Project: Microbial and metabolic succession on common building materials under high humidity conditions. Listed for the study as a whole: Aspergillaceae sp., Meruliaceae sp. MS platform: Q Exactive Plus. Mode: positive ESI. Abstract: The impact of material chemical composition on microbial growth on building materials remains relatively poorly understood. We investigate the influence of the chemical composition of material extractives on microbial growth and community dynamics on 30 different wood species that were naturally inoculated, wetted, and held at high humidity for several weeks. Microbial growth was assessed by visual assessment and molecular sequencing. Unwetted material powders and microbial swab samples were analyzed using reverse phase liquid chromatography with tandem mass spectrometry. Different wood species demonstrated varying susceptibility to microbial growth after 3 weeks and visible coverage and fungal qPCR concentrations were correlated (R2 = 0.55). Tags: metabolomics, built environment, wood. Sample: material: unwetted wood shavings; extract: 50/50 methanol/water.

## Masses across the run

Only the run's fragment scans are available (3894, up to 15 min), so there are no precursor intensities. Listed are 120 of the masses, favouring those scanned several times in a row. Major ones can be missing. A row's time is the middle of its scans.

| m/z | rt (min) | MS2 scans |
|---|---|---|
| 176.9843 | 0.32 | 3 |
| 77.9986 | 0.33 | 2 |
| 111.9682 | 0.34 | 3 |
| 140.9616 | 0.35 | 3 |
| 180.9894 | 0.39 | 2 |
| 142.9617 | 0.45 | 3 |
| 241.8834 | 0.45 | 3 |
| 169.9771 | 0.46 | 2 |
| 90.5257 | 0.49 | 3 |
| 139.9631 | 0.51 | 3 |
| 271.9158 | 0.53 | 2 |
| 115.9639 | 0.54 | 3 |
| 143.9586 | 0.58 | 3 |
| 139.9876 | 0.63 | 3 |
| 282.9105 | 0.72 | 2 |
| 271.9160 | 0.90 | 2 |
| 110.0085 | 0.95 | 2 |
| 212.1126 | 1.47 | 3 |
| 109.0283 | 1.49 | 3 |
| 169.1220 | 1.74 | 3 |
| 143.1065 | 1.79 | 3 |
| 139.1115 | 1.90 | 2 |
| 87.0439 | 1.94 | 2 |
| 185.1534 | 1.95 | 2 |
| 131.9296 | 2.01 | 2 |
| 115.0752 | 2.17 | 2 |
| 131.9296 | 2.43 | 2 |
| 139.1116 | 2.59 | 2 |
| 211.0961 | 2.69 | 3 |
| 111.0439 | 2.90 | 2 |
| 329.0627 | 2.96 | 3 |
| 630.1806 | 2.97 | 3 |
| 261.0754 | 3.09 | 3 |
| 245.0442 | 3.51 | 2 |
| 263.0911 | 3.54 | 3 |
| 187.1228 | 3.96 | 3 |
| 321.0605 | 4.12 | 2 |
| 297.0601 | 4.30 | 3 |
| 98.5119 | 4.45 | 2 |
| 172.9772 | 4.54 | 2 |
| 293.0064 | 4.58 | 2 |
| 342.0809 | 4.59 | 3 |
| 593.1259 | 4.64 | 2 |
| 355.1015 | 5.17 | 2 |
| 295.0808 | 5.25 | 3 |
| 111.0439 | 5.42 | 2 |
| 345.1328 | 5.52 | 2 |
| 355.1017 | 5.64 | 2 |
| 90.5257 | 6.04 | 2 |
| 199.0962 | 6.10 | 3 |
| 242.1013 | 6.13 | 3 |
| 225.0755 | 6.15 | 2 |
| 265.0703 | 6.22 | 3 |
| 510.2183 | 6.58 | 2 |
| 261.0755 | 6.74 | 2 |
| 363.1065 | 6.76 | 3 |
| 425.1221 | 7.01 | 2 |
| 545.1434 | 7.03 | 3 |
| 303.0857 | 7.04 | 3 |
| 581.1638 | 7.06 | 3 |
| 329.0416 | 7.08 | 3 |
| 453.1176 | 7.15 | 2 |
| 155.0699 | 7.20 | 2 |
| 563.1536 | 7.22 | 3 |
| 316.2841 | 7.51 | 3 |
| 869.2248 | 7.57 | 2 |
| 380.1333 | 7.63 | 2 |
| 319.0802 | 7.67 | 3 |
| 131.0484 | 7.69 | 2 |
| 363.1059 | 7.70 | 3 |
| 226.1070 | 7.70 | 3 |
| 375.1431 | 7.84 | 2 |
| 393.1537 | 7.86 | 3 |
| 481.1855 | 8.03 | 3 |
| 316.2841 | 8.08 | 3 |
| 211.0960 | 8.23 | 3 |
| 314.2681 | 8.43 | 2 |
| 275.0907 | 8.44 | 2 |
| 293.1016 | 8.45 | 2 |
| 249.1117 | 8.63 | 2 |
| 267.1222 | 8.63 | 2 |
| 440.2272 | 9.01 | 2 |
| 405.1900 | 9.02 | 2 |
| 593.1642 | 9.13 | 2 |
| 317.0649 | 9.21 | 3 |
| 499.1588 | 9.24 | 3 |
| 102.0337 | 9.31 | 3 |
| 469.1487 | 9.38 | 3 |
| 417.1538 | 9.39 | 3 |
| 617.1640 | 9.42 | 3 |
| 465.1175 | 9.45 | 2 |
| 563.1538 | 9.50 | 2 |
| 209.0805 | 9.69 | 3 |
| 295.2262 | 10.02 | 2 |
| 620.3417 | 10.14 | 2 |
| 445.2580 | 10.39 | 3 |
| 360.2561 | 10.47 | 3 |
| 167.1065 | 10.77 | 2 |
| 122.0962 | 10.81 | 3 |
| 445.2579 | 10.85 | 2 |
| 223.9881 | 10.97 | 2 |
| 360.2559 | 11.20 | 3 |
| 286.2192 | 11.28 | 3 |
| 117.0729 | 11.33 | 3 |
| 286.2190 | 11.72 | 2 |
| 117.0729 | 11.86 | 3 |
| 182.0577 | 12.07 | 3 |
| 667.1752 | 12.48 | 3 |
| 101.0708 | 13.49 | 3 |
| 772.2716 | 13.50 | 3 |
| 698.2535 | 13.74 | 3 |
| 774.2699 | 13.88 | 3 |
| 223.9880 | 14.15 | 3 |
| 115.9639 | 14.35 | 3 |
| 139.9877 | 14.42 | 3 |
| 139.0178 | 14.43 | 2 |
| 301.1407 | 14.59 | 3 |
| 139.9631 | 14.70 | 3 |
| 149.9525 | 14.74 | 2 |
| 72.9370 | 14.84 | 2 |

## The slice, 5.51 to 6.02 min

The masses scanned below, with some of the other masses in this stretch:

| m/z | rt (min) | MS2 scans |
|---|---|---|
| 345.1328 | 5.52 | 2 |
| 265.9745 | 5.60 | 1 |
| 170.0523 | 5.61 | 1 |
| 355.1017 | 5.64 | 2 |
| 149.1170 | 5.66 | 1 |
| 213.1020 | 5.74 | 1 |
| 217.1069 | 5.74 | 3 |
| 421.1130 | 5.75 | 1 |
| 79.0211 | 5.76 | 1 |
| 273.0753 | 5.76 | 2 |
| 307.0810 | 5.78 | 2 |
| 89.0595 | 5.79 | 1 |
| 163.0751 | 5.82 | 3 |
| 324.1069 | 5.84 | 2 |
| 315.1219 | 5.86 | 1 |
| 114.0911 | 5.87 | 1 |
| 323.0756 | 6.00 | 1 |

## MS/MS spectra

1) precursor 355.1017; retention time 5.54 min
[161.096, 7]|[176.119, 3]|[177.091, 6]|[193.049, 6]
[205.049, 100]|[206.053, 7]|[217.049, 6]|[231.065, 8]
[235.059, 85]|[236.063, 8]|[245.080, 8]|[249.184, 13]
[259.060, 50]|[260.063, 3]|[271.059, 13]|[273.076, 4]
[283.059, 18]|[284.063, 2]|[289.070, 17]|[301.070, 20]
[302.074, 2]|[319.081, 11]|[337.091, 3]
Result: Tentatively Biflorin, Cc1cc(=O)c2c(O)c(C3OC(CO)C(O)C(O)C3O)c(O)cc2o1 or a related isomer (C16H18O9, [M+H]+).
Fragment ions:
161.096: C11H13O+
177.091: C11H13O2+
193.049: C10H9O4+
205.049: C11H9O4+
217.049: C12H9O4+
231.065: C13H11O4+
235.059: C12H11O5+
245.080: C14H13O4+
259.060: C14H11O5+
271.059: C15H11O5+
273.076: C15H13O5+
283.059: C16H11O5+
289.070: C15H13O6+
301.070: C16H13O6+ loss of 3 H2O
319.081: C16H15O7+ loss of 2 H2O
Chance of each structure for C16H18O9 [M+H]+:
Biflorin, Cc1cc(=O)c2c(O)c(C3OC(CO)C(O)C(O)C3O)c(O)cc2o1 (0.26)
Isobiflorin, Cc1cc(=O)c2c(O)cc(O)c(C3OC(CO)C(O)C(O)C3O)c2o1 (0.21)
something else (0.53)

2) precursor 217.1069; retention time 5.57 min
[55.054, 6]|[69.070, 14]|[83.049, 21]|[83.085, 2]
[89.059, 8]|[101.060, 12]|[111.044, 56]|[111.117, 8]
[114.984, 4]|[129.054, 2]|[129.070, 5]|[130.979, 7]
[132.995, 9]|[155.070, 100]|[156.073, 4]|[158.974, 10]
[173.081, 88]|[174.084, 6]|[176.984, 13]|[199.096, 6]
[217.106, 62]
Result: Ion formula C10H17O5+; adduct and structure open.
Fragment ions:
55.054: C4H7+
69.070: C5H9+
83.049: C5H7O+
89.059: C4H9O2+
101.060: C5H9O2+
111.044: C6H7O2+
111.117: C8H15+
155.070: C8H11O3+ loss of C2H6O2
173.081: C8H13O4+ loss of C2H4O
199.096: C10H15O4+ loss of H2O
217.106: C10H17O5+ precursor

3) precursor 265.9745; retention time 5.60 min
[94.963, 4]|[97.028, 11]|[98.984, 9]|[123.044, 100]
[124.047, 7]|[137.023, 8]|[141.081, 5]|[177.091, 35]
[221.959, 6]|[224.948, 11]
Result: No confident match or formula.

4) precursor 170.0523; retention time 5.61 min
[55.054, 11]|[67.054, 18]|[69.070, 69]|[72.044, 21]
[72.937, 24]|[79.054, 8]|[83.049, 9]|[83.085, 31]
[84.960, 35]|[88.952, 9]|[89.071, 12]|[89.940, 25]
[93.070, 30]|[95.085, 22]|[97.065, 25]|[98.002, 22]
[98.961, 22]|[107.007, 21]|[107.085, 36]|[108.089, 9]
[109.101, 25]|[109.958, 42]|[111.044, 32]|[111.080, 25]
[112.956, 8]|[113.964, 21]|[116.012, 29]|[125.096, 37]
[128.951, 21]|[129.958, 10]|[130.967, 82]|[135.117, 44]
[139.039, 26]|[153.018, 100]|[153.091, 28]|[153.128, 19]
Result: Low-mass fragments fit 97.065 C6H9O+, 93.070 C7H9+, 89.071 C3H9N2O+, 72.044 C3H6NO+.

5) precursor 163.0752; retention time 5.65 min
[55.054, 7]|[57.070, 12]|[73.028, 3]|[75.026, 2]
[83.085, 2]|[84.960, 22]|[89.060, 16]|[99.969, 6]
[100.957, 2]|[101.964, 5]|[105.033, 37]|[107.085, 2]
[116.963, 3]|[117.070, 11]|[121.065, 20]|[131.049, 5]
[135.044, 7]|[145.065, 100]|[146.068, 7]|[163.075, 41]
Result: C10H11O2+; most likely C10H10O2 as [M+H]+. No structure assigned.
Fragment ions:
55.054: C4H7+
105.033: C7H5O+ loss of C3H6O
117.070: C9H9+ loss of CH2O2
121.065: C8H9O+ loss of C2H2O
131.049: C9H7O+ loss of CH4O
135.044: C8H7O2+ loss of C2H4
145.065: C10H9O+ loss of H2O
163.075: C10H11O2+ precursor
Chance of each structure for C10H10O2 [M+H]+:
Benzoylacetone, CC(=O)CC(=O)c1ccccc1 (0.35)
3-methoxy-2,3-dihydroinden-1-one, COC1CC(=O)c2ccccc21 (0.04)
something else (0.61)

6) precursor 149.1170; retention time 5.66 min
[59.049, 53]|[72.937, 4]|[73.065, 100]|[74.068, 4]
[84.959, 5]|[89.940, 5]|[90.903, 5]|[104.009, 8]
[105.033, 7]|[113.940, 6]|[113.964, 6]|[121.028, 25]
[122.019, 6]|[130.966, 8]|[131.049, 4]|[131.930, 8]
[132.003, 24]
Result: C7H17O3+; most likely C7H16O3 as [M+H]+. No structure assigned. Class: Organooxygen compounds.
Fragment ions:
59.049: C3H7O+ loss of C4H10O2
73.065: C4H9O+ loss of C3H8O2

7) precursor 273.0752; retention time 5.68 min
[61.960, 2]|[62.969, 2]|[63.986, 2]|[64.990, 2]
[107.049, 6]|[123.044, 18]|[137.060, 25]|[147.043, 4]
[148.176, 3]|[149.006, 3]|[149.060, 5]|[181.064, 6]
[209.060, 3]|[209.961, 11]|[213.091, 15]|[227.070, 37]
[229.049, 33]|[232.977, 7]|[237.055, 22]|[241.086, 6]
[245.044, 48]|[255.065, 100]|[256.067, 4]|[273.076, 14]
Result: C15H13O5+; most likely C15H12O5 as [M+H]+. No structure assigned.
Fragment ions:
107.049: C7H7O+
123.044: C7H7O2+
137.060: C8H9O2+
149.060: C9H9O2+
181.064: C13H9O+ loss of C2H4O4
227.070: C14H11O3+ loss of CH2O2
229.049: C13H9O4+ loss of C2H4O
237.055: C15H9O3+ loss of 2 H2O
245.044: C13H9O5+ loss of C2H4
255.065: C15H11O4+ loss of H2O
273.076: C15H13O5+ precursor

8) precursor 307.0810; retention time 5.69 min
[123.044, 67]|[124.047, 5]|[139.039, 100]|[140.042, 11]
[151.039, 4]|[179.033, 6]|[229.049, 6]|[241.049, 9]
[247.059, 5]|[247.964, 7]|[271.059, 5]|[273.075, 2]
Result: C15H15O7+; most likely C15H14O7 as [M+H]+. No structure assigned.
Fragment ions:
123.044: C7H7O2+
139.039: C7H7O3+
151.039: C8H7O3+
179.033: C9H7O4+
229.049: C13H9O4+ loss of C2H6O3
241.049: C14H9O4+
247.059: C13H11O5+ loss of C2H4O2
271.059: C15H11O5+ loss of 2 H2O

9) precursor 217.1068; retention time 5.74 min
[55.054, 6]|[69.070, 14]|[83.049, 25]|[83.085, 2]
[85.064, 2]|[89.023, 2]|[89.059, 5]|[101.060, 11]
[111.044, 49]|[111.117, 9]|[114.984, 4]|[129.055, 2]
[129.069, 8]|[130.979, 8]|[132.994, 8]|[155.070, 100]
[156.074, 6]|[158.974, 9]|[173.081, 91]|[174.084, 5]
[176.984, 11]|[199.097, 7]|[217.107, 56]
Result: Ion formula C10H17O5+; adduct and structure open.
Fragment ions:
55.054: C4H7+
69.070: C5H9+
83.049: C5H7O+
89.059: C4H9O2+
101.060: C5H9O2+
111.044: C6H7O2+
111.117: C8H15+
155.070: C8H11O3+ loss of C2H6O2
173.081: C8H13O4+ loss of C2H4O
199.097: C10H15O4+ loss of H2O
217.107: C10H17O5+ precursor

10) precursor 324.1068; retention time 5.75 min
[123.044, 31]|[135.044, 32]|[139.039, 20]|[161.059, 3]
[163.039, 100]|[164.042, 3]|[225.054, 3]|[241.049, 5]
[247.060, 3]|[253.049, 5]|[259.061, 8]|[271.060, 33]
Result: C15H18NO7+; most likely C15H14O7 as [M+NH4]+. No structure assigned.
Fragment ions:
123.044: C7H7O2+
135.044: C8H7O2+
139.039: C7H7O3+
163.039: C9H7O3+
241.049: C14H9O4+
253.049: C15H9O4+
271.060: C15H11O5+ loss of 2 H2O + NH3
Chance of each structure for C15H14O7 [M+NH4]+:
Leucocyanidin, Oc1cc(O)c2c(c1)OC(c1ccc(O)c(O)c1)C(O)C2O (0.14)
Melacacidin, Oc1ccc(C2Oc3c(ccc(O)c3O)C(O)C2O)cc1O (0.11)
something else (0.75)

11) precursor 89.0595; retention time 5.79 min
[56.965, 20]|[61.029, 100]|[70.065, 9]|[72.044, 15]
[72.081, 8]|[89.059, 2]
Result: Ion formula C4H9O2+; adduct and structure open. Possibly formed in the source.
Fragment ions:
61.029: C2H5O2+ loss of C2H4
89.059: C4H9O2+ precursor

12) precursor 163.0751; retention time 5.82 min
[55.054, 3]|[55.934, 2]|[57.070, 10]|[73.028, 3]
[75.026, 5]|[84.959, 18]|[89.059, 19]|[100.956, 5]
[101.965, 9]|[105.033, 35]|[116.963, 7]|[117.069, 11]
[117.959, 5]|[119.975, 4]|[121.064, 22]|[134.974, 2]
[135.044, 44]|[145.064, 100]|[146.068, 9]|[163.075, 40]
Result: C10H11O2+; most likely C10H10O2 as [M+H]+. No structure assigned.
Fragment ions:
105.033: C7H5O+ loss of C3H6O
117.069: C9H9+ loss of CH2O2
121.064: C8H9O+ loss of C2H2O
135.044: C8H7O2+ loss of C2H4
145.064: C10H9O+ loss of H2O
163.075: C10H11O2+ precursor
Chance of each structure for C10H10O2 [M+H]+:
Benzoylacetone, CC(=O)CC(=O)c1ccccc1 (0.35)
3-methoxy-2,3-dihydroinden-1-one, COC1CC(=O)c2ccccc21 (0.04)
something else (0.61)

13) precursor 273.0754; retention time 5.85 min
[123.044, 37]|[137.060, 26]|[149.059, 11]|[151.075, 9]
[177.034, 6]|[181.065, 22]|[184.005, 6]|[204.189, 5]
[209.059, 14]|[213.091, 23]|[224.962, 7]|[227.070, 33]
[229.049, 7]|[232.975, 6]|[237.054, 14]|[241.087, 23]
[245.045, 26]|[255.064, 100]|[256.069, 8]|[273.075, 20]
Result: C15H13O5+; most likely C15H12O5 as [M+H]+. No structure assigned.
Fragment ions:
123.044: C7H7O2+
137.060: C8H9O2+
149.059: C9H9O2+
181.065: C13H9O+ loss of C2H4O4
209.059: C14H9O2+ loss of CH2O2 + H2O
227.070: C14H11O3+ loss of CH2O2
229.049: C13H9O4+ loss of C2H4O
237.054: C15H9O3+ loss of 2 H2O
245.045: C13H9O5+ loss of C2H4
255.064: C15H11O4+ loss of H2O
273.075: C15H13O5+ precursor

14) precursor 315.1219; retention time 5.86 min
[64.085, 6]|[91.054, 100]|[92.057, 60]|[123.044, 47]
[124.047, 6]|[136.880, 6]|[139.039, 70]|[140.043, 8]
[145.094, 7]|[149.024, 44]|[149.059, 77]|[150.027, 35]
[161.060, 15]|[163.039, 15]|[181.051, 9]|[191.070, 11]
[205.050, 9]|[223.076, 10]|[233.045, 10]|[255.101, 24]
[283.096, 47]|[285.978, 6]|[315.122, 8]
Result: C18H19O5+; most likely C18H18O5 as [M+H]+. No structure assigned.
Fragment ions:
91.054: C7H7+
123.044: C7H7O2+
139.039: C7H7O3+
149.024: C8H5O3+
149.059: C9H9O2+
161.060: C10H9O2+
163.039: C9H7O3+
191.070: C11H11O3+
205.050: C11H9O4+
223.076: C15H11O2+ loss of C3H8O3
233.045: C12H9O5+ loss of C6H10
255.101: C16H15O3+ loss of C2H4O2
283.096: C17H15O4+ loss of CH4O
315.122: C18H19O5+ precursor

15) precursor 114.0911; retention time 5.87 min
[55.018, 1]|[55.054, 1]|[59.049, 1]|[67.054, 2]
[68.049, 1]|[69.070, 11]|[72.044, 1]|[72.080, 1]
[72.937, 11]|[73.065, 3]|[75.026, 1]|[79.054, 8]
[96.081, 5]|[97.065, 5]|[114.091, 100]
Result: Ion formula C6H12NO+; adduct and structure open.
Fragment ions:
55.018: C3H3O+ loss of C3H9N
55.054: C4H7+ loss of C2H5NO
59.049: C3H7O+ loss of C3H5N
67.054: C5H7+ loss of CH5NO
68.049: C4H6N+ loss of C2H6O
69.070: C5H9+ loss of CH3NO
72.044: C3H6NO+ loss of C3H6
72.080: C4H10N+ loss of C2H2O
73.065: C4H9O+ loss of C2H3N
79.054: C6H7+ loss of H2O + NH3
96.081: C6H10N+ loss of H2O
97.065: C6H9O+ loss of NH3
114.091: C6H12NO+ precursor

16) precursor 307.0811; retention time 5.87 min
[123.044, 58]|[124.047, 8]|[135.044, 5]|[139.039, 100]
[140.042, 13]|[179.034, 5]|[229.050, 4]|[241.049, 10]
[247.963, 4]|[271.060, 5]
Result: Ion formula C15H15O7+; adduct and structure open.
Fragment ions:
123.044: C7H7O2+
135.044: C8H7O2+
139.039: C7H7O3+
179.034: C9H7O4+
229.050: C13H9O4+ loss of C2H6O3
241.049: C14H9O4+
271.060: C15H11O5+ loss of 2 H2O

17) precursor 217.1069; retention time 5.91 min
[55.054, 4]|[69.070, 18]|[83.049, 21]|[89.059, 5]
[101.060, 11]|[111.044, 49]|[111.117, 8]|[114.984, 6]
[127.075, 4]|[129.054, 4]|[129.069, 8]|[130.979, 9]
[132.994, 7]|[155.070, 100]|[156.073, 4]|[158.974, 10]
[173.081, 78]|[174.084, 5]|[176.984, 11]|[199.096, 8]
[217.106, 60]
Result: Ion formula C10H17O5+; adduct and structure open.
Fragment ions:
55.054: C4H7+
69.070: C5H9+
83.049: C5H7O+
89.059: C4H9O2+
101.060: C5H9O2+
111.044: C6H7O2+
111.117: C8H15+
155.070: C8H11O3+ loss of C2H6O2
173.081: C8H13O4+ loss of C2H4O
199.096: C10H15O4+ loss of H2O
217.106: C10H17O5+ precursor

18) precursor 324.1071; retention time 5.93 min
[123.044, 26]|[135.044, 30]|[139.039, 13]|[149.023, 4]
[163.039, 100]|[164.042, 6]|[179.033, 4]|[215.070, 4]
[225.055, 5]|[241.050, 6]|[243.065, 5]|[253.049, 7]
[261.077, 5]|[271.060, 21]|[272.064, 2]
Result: C15H18NO7+; most likely C15H14O7 as [M+NH4]+. No structure assigned.
Fragment ions:
123.044: C7H7O2+
135.044: C8H7O2+
139.039: C7H7O3+
149.023: C8H5O3+
163.039: C9H7O3+
243.065: C14H11O4+
253.049: C15H9O4+
271.060: C15H11O5+ loss of 2 H2O + NH3
Chance of each structure for C15H14O7 [M+NH4]+:
Leucocyanidin, Oc1cc(O)c2c(c1)OC(c1ccc(O)c(O)c1)C(O)C2O (0.14)
Melacacidin, Oc1ccc(C2Oc3c(ccc(O)c3O)C(O)C2O)cc1O (0.11)
something else (0.75)

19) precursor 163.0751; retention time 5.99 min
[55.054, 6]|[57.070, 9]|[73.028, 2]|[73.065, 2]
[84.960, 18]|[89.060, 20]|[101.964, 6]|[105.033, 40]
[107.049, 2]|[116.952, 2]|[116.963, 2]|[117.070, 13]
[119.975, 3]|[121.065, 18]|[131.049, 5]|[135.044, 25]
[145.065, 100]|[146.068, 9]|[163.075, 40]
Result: Ion formula C10H11O2+; adduct and structure open.
Fragment ions:
55.054: C4H7+
105.033: C7H5O+ loss of C3H6O
117.070: C9H9+ loss of CH2O2
121.065: C8H9O+ loss of C2H2O
131.049: C9H7O+ loss of CH4O
135.044: C8H7O2+ loss of C2H4
145.065: C10H9O+ loss of H2O
163.075: C10H11O2+ precursor

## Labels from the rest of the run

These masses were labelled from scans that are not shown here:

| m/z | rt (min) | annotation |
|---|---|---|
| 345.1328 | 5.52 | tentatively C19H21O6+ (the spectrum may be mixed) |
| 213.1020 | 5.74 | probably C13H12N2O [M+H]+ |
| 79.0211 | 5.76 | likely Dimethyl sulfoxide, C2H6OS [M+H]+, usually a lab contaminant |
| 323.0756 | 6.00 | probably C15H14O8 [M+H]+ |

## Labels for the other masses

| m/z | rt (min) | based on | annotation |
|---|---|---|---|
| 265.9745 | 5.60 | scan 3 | unknown |
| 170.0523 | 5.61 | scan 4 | unknown |
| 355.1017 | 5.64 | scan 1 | tentatively Biflorin or an isomer, C16H18O9 [M+H]+ |
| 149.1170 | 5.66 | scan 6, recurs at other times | probably C7H16O3 [M+H]+ (perhaps background, or a peak's tail) |
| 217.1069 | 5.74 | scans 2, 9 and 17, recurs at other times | C10H17O5+ (perhaps background, or a peak's tail) |
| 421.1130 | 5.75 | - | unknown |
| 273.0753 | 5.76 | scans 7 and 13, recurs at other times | probably C15H12O5 [M+H]+ (perhaps background, or a peak's tail) |
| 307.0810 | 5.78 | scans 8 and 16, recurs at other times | probably C15H14O7 [M+H]+ (perhaps background, or a peak's tail) |
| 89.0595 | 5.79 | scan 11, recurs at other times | C4H9O2+ (perhaps background, or a peak's tail) |
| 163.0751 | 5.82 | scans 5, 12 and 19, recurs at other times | probably C10H10O2 [M+H]+ (perhaps background, or a peak's tail) |
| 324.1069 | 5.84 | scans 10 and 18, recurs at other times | probably C15H14O7 [M+NH4]+ (perhaps background, or a peak's tail) |
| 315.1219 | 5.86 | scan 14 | probably C18H18O5 [M+H]+ |
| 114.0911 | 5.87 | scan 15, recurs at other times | C6H12NO+ (perhaps background, or a peak's tail) |